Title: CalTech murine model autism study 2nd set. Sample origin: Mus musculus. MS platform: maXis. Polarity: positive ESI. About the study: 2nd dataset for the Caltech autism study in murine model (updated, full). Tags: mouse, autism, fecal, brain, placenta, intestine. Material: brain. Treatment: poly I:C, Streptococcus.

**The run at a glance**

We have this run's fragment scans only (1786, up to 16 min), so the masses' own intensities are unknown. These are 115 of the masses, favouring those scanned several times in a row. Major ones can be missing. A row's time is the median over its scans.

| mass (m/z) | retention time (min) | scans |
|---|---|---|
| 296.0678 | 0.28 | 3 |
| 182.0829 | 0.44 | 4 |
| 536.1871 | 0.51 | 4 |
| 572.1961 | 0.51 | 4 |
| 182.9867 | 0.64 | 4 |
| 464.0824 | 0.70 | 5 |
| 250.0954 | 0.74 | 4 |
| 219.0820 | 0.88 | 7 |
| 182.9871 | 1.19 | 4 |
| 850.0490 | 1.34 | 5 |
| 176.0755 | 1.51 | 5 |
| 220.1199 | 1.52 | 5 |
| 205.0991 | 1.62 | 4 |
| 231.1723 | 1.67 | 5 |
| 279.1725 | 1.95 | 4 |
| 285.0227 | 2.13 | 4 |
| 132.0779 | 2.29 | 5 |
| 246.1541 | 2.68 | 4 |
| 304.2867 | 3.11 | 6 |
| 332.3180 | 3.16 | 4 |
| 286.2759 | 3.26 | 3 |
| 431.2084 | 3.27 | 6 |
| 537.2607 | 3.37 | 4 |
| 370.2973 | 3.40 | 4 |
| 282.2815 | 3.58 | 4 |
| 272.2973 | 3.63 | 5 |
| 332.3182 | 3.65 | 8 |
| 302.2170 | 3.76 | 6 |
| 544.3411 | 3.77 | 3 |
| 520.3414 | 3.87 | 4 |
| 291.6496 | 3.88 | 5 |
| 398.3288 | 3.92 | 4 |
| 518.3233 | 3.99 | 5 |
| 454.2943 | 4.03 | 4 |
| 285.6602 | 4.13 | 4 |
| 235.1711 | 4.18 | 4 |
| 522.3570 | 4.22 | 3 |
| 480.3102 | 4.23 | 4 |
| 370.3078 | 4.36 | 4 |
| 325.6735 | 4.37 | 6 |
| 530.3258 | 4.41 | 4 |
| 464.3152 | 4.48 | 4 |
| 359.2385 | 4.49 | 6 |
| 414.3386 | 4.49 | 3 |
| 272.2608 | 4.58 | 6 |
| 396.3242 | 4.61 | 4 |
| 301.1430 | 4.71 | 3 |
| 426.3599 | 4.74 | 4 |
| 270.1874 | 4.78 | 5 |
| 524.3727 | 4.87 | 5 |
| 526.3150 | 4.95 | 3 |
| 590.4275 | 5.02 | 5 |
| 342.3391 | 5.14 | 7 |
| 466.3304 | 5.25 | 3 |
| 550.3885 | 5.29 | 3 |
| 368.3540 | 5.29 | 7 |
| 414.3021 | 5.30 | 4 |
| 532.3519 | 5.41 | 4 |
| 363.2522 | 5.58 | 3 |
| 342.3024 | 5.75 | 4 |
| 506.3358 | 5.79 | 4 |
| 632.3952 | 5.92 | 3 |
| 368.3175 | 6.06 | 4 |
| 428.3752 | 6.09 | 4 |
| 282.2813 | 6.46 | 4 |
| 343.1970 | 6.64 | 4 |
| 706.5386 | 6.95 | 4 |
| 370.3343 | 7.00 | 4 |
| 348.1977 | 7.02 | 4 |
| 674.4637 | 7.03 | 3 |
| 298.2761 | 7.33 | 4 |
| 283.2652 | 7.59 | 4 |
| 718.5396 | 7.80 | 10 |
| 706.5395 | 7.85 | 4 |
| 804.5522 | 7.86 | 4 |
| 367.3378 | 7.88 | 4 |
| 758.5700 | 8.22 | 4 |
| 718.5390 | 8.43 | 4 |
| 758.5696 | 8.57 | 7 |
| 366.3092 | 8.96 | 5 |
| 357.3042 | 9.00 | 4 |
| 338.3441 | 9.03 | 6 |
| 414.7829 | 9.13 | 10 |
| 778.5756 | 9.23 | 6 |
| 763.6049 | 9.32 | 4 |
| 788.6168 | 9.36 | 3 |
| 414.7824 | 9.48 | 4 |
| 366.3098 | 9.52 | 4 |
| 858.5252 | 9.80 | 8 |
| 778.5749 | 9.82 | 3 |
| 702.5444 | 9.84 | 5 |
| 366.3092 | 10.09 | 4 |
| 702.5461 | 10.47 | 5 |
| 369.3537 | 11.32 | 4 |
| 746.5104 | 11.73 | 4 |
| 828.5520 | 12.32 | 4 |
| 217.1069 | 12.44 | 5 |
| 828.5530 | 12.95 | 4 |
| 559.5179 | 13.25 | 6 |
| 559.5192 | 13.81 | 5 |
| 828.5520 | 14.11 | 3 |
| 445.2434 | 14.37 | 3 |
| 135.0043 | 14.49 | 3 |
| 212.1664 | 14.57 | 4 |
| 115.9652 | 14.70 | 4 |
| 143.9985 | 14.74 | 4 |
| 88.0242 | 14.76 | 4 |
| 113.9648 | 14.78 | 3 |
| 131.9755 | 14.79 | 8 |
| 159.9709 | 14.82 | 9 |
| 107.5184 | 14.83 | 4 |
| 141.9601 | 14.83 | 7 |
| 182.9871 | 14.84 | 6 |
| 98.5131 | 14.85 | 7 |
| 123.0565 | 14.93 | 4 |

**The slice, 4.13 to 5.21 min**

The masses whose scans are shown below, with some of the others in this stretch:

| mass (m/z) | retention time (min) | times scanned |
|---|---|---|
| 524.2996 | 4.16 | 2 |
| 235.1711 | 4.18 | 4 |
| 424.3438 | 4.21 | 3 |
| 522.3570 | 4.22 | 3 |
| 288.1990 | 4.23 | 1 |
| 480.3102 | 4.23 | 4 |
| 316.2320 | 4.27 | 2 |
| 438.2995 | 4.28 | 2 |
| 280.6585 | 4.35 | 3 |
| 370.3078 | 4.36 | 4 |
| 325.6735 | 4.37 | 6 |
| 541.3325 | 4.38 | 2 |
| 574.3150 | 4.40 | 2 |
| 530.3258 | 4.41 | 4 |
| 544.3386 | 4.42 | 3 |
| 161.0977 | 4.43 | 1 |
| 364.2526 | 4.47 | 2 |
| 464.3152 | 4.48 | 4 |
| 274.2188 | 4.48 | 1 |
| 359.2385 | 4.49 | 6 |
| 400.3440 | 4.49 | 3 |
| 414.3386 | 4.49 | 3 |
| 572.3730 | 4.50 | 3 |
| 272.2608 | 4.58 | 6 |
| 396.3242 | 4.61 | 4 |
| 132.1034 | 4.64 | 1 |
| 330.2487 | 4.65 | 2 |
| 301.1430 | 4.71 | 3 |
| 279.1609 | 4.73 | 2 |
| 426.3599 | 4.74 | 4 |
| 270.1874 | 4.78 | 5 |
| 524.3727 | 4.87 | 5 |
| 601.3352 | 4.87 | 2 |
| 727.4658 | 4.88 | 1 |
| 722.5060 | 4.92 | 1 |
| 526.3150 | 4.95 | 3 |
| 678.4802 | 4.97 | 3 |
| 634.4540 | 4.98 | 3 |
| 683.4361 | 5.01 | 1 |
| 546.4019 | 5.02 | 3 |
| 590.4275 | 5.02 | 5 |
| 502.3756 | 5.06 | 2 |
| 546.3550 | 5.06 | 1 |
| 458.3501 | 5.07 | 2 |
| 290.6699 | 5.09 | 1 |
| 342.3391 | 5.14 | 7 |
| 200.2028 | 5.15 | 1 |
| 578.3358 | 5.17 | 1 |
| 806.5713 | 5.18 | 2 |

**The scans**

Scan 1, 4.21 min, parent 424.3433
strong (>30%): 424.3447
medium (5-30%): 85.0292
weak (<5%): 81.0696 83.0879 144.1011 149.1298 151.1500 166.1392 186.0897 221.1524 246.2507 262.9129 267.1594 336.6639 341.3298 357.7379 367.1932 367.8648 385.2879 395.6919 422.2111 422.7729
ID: Composition C25H46NO4+; not identified further. Class: Fatty Acyls.
Fragment ions:
  424.3447 C25H46NO4+ (precursor)
  267.1594 C15H23O4+
  221.1524 C14H21O2+
  151.1500 C11H19+
  144.1011 C7H14NO2+
  85.0292 C4H5O2+
  83.0879 C6H11+
  81.0696 C6H9+

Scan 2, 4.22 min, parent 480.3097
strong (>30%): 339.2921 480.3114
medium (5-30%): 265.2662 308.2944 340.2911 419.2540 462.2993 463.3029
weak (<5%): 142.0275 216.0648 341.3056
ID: LPE 18:1, C23H46NO7P, [M+H]+; lysophosphatidylethanolamine by its class-specific fragments.
Fragment ions:
  480.3114 C23H47NO7P+ (precursor)
  462.2993 C23H45NO6P+
  419.2540 C21H40O6P+
  341.3056 C21H41O3+
  339.2921 C21H39O3+
  308.2944 C20H38NO+
  142.0275 C2H9NO4P+

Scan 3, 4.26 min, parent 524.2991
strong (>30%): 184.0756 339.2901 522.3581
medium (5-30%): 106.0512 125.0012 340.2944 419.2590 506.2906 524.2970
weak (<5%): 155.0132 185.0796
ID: Ion C24H47NO9P+, likely [M+H]+ of C24H46NO9P; structure open. Class: Glycerophospholipids.
Fragment ions:
  524.2970 C24H47NO9P+ (precursor)
  506.2906 C24H45NO8P+
  419.2590 C21H40O6P+
  339.2901 C21H39O3+
  125.0012 C2H6O4P+
  106.0512 C3H8NO3+

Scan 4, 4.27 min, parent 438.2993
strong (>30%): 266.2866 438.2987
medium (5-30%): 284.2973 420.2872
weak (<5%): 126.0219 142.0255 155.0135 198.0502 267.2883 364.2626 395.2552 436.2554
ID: Tentative: LPE O-16:1 (C21H44NO6P, [M+H]+). Class: ether lysophosphatidylethanolamine.
Fragment ions:
  438.2987 C21H45NO6P+ (precursor)
  284.2973 C18H38NO+
  266.2866 C18H36N+
  142.0255 C2H9NO4P+

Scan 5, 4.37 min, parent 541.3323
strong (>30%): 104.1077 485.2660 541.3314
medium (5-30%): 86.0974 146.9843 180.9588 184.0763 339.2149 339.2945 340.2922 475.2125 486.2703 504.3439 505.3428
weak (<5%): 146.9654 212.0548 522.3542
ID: Low-mass fragments fit 104.1077 C5H14NO+, 86.0974 C5H12N+. Often a marker: 104.1077 (choline); isomers are possible.

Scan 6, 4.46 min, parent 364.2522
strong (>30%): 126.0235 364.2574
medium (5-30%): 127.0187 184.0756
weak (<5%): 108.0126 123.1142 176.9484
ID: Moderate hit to Tau-C16:0, CCCCCCCCCCCCCCCC(=O)NCCS(=O)(=O)O; C18H37NO4S as [M+H]+. The formula is firmer than the structure. Branching and double-bond position are not determined by this spectrum. Belongs to Lipids and lipid-like molecules > Fatty Acyls.
Fragment ions:
  364.2574 C18H38NO4S+ (precursor)
  126.0235 C2H8NO3S+
  108.0126 C2H6NO2S+

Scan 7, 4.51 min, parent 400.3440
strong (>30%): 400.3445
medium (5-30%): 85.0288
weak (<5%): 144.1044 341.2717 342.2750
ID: CAR 16:0, C23H45NO4, [M+H]+; acylcarnitine by its class-specific fragments.
Fragment ions:
  400.3445 C23H46NO4+ (precursor)
  341.2717 C20H37O4+
  144.1044 C7H14NO2+
  85.0288 C4H5O2+

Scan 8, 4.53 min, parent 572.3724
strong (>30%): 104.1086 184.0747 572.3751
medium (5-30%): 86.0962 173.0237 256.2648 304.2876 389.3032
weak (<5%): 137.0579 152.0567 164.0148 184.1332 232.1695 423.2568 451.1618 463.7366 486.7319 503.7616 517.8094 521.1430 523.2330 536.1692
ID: Lipid: LPC 22:4 (C30H54NO7P, [M+H]+).
Fragment ions:
  572.3751 C30H55NO7P+ (precursor)
  304.2876 C17H38NO3+
  256.2648 C16H34NO+
  232.1695 C15H22NO+
  184.1332 C10H18NO2+
  104.1086 C5H14NO+
  86.0962 C5H12N+

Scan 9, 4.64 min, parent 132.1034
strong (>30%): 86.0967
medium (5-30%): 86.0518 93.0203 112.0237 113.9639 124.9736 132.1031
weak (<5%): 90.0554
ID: Ion C6H14NO2+, likely [M+H]+ of C6H13NO2; structure open. Class: Carboxylic acids and derivatives.
Fragment ions:
  132.1031 C6H14NO2+ (precursor)
  90.0554 C3H8NO2+
  86.0967 C5H12N+
Ranked candidates for C6H13NO2 [M+H]+:
  Isoleucine, CCC(C)C(N)C(=O)O (16%)
  Leucine, CC(C)CC(N)C(=O)O (4%)
  other (80%)

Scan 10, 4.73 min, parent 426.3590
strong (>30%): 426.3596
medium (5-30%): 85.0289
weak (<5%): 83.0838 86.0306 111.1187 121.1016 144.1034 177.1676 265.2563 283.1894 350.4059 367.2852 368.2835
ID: CAR 18:1, C25H47NO4, [M+H]+; acylcarnitine by its class-specific fragments.
Fragment ions:
  426.3596 C25H48NO4+ (precursor)
  368.2835 C21H38NO4+
  367.2852 C22H39O4+
  283.1894 C16H27O4+
  265.2563 C18H33O+
  144.1034 C7H14NO2+
  121.1016 C9H13+
  111.1187 C8H15+
  85.0289 C4H5O2+

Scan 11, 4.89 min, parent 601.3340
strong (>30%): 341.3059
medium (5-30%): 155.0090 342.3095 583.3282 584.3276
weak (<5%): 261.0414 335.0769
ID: Lipid LPI 18:0 (C27H53O12P, [M+H]+); chains and positions are not fixed.
Fragment ions:
  583.3282 C27H52O11P+
  341.3059 C21H41O3+
  335.0769 C9H20O11P+

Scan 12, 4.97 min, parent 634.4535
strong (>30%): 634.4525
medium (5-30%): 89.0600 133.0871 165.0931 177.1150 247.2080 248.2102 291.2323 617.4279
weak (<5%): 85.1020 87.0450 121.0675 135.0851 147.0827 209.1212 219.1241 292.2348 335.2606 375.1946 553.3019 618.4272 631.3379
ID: Composition C33H64NO10+; not identified further. Class: Phenol ethers.
Fragment ions:
  634.4525 C33H64NO10+ (precursor)
  618.4272 C32H60NO10+
  617.4279 C33H61O10+
  335.2606 C21H35O3+
  291.2323 C19H31O2+
  247.2080 C17H27O+
  219.1241 C10H19O5+
  165.0931 C10H13O2+
  147.0827 C10H11O+
  133.0871 C6H13O3+
  89.0600 C4H9O2+
  87.0450 C4H7O2+
  85.1020 C6H13+

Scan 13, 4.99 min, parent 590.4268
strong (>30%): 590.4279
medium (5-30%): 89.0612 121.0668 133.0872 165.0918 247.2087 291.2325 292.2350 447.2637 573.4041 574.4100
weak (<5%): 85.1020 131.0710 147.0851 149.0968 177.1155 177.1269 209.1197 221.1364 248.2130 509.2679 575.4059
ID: Ion C31H60NO9+, likely [M+NH4]+ of C31H56O9; structure open.
Fragment ions:
  590.4279 C31H60NO9+ (precursor)
  573.4041 C31H57O9+
  447.2637 C22H39O9+
  291.2325 C19H31O2+
  247.2087 C17H27O+
  209.1197 C12H17O3+
  177.1269 C12H17O+
  165.0918 C10H13O2+
  149.0968 C10H13O+
  131.0710 C6H11O3+
  121.0668 C8H9O+
  85.1020 C6H13+
Ranked candidates for C31H56O9 [M+NH4]+:
  CCCCCCC(C)(C)c1ccc(OCCOCCOCCOCCOCCOCCOCCOCCO)cc1 (19%)
  CCCCCCCCCc1ccc(OCCOCCOCCOCCOCCOCCOCCOCCO)cc1 (18%)
  other (63%)

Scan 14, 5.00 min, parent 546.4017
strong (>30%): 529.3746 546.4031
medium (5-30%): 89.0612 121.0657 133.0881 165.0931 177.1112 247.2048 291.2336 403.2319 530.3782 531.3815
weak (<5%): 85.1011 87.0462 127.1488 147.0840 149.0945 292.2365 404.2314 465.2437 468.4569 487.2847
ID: Ion C29H56NO8+, likely [M+NH4]+ of C29H52O8; structure open.
Fragment ions:
  546.4031 C29H56NO8+ (precursor)
  529.3746 C29H53O8+
  404.2314 C19H34NO8+
  403.2319 C20H35O8+
  291.2336 C19H31O2+
  247.2048 C17H27O+
  165.0931 C10H13O2+
  127.1488 C9H19+
  121.0657 C8H9O+
  87.0462 C4H7O2+
  85.1011 C6H13+
Ranked candidates for C29H52O8 [M+NH4]+:
  CCCCCCC(C)(C)c1ccc(OCCOCCOCCOCCOCCOCCOCCO)cc1 (21%)
  CCCCCCCCCc1ccc(OCCOCCOCCOCCOCCOCCOCCO)cc1 (12%)
  other (67%)

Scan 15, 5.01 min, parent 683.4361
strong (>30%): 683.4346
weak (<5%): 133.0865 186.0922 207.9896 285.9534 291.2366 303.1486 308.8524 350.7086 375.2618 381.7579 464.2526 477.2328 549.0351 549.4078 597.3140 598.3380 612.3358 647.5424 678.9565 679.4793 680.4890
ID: Ion formula probably C35H64NaO11+. Another ion of the same compound would help confirm this.

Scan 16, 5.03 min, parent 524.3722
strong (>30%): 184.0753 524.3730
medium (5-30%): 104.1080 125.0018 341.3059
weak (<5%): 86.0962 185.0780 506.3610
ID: Fragments are those of a lysophosphatidylcholine. Mass fits LPC 18:0, C26H54NO7P, as [M+H]+.
Fragment ions:
  524.3730 C26H55NO7P+ (precursor)
  506.3610 C26H53NO6P+
  341.3059 C21H41O3+
  125.0018 C2H6O4P+
  104.1080 C5H14NO+
  86.0962 C5H12N+

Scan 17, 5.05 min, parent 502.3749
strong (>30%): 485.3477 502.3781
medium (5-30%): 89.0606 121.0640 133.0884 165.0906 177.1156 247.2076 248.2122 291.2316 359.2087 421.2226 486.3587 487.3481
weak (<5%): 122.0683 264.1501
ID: Ion C27H52NO7+, likely [M+NH4]+ of C27H48O7; structure open.
Fragment ions:
  502.3781 C27H52NO7+ (precursor)
  485.3477 C27H49O7+
  359.2087 C18H31O7+
  247.2076 C17H27O+
  165.0906 C10H13O2+
  121.0640 C8H9O+
Ranked candidates for C27H48O7 [M+NH4]+:
  CCCCCCCCCc1ccc(OCCOCCOCCOCCOCCOCCO)cc1 (49%)
  CCCCCCCCCc1ccccc1OCCOCCOCCOCCOCCOCCO (8%)
  other (43%)

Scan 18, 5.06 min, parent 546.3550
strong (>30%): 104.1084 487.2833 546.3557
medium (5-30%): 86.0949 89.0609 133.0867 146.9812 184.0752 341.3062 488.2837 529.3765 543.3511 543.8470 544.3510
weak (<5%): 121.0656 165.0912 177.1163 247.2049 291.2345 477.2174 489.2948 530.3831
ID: Likely the lipid LPC 18:0 (C26H54NO7P, [M+Na]+).
Fragment ions:
  489.2948 C23H47NaO7P+
  487.2833 C23H45NaO7P+
  341.3062 C21H41O3+
  146.9812 C2H5NaO4P+
  121.0656 C8H9O+
  104.1084 C5H14NO+

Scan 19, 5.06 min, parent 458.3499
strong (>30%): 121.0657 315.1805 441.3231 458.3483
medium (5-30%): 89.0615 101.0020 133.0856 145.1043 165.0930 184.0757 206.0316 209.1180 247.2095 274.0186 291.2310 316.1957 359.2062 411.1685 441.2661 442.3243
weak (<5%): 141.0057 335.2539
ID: Ion C25H48NO6+, likely [M+NH4]+ of C25H44O6; structure open. Class: Benzene and substituted derivatives.
Fragment ions:
  458.3483 C25H48NO6+ (precursor)
  441.3231 C25H45O6+
  315.1805 C16H27O6+
  247.2095 C17H27O+
  209.1180 C12H17O3+
  184.0757 C12H10NO+
  165.0930 C10H13O2+
  121.0657 C8H9O+
Ranked candidates for C25H44O6 [M+NH4]+:
  CCCCCCC(C)(C)c1ccc(OCCOCCOCCOCCOCCO)cc1 (50%)
  CCCCCCCCCc1ccc(OCCOCCOCCOCCOCCO)cc1 (6%)
  CCC(C)CCC(CC)c1ccc(OCCOCCOCCOCCOCCO)cc1 (4%)
  CCCCCC(C)(CC)c1ccc(OCCOCCOCCOCCOCCO)cc1 (4%)
  other (36%)

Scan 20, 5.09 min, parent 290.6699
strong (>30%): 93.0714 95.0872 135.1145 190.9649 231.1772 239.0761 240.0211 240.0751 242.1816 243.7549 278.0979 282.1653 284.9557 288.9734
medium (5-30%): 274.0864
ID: Unassigned.

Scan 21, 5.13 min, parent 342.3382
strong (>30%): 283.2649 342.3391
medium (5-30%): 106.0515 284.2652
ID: Ion formula probably C21H44NO2+. A better scan would help confirm this.
Fragment ions:
  342.3391 C21H44NO2+ (precursor)
  283.2649 C18H35O2+

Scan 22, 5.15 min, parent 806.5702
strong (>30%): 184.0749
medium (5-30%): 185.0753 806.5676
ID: PC 38:6, C46H80NO8P, [M+H]+; phosphatidylcholine by its class-specific fragments.

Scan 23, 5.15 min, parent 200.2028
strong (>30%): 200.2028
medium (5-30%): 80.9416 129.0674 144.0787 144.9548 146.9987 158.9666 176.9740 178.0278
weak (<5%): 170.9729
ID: Ion formula probably C12H26NO+. A better scan would help confirm this.

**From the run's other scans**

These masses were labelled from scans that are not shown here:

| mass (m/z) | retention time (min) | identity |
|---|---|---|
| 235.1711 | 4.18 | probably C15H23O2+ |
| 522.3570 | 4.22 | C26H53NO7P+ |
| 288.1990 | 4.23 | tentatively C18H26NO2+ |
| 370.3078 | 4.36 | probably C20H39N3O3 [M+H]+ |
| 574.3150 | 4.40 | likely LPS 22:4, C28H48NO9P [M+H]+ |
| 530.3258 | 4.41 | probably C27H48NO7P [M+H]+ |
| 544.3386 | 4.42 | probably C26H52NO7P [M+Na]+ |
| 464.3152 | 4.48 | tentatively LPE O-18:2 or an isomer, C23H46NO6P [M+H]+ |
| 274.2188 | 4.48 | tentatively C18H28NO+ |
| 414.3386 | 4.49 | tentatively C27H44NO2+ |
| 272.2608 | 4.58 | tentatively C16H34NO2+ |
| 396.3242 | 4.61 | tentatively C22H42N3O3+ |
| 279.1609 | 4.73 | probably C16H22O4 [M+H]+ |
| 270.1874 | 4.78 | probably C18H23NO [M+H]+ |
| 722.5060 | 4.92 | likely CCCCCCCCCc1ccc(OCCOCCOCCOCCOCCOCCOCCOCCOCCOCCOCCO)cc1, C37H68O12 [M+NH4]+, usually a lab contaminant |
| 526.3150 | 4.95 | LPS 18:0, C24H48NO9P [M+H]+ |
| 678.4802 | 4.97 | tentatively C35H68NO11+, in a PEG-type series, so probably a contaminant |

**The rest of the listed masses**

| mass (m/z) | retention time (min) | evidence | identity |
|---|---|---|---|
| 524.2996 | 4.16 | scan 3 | probably C24H46NO9P [M+H]+ |
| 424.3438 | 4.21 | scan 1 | C25H46NO4+ |
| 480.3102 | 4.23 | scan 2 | LPE 18:1, C23H46NO7P [M+H]+ |
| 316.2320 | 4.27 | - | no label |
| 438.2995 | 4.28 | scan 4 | tentatively LPE O-16:1 or an isomer, C21H44NO6P [M+H]+ |
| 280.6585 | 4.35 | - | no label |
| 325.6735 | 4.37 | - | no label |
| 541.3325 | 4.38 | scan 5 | no label |
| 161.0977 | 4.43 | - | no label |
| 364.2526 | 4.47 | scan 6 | tentatively Tau-C16:0 or an isomer, C18H37NO4S [M+H]+ |
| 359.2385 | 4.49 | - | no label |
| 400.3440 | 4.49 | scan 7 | CAR 16:0, C23H45NO4 [M+H]+ |
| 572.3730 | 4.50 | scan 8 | LPC 22:4, C30H54NO7P [M+H]+ |
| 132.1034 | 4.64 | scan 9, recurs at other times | probably C6H13NO2 [M+H]+ (perhaps background, or a peak's tail) |
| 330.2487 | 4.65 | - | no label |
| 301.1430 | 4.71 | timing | probably [M+Na]+ of the molecule that gives 279.1609 (C16H22O4) |
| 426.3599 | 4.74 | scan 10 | CAR 18:1, C25H47NO4 [M+H]+ |
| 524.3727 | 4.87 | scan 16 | LPC 18:0, C26H54NO7P [M+H]+ |
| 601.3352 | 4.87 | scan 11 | LPI 18:0, C27H53O12P [M+H]+ |
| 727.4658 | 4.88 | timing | probably [M+Na]+ of the molecule that gives 722.5060 (C37H68O12), usually a lab contaminant |
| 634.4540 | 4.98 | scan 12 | C33H64NO10+, in a PEG-type series, so probably a contaminant |
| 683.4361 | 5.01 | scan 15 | tentatively C35H64NaO11+ |
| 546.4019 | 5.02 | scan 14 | probably C29H52O8 [M+NH4]+, in a PEG-type series, so probably a contaminant |
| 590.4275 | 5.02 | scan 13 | probably C31H56O9 [M+NH4]+, in a PEG-type series, so probably a contaminant |
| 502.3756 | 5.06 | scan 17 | probably C27H48O7 [M+NH4]+, in a PEG-type series, so probably a contaminant |
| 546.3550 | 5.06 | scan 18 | likely LPC 18:0, C26H54NO7P [M+Na]+ |
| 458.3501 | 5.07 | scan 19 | probably C25H44O6 [M+NH4]+, in a PEG-type series, so probably a contaminant |
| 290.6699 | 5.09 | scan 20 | no label |
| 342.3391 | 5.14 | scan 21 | tentatively C21H44NO2+ |
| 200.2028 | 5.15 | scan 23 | tentatively C12H26NO+ |
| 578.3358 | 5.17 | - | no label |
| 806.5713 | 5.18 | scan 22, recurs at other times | PC 38:6, C46H80NO8P [M+H]+ (perhaps background, or a peak's tail) |

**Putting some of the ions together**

- At 4.73 min, 2 masses probably come from one molecule, C16H22O4: 279.1609 [M+H]+ and 301.1430 [M+Na]+.
- At 4.92 min, 2 masses probably come from one molecule, likely CCCCCCCCCc1ccc(OCCOCCOCCOCCOCCOCCOCCOCCOCCOCCOCCO)cc1 (C37H68O12), usually a lab contaminant: 722.5060 [M+NH4]+ and 727.4658 [M+Na]+.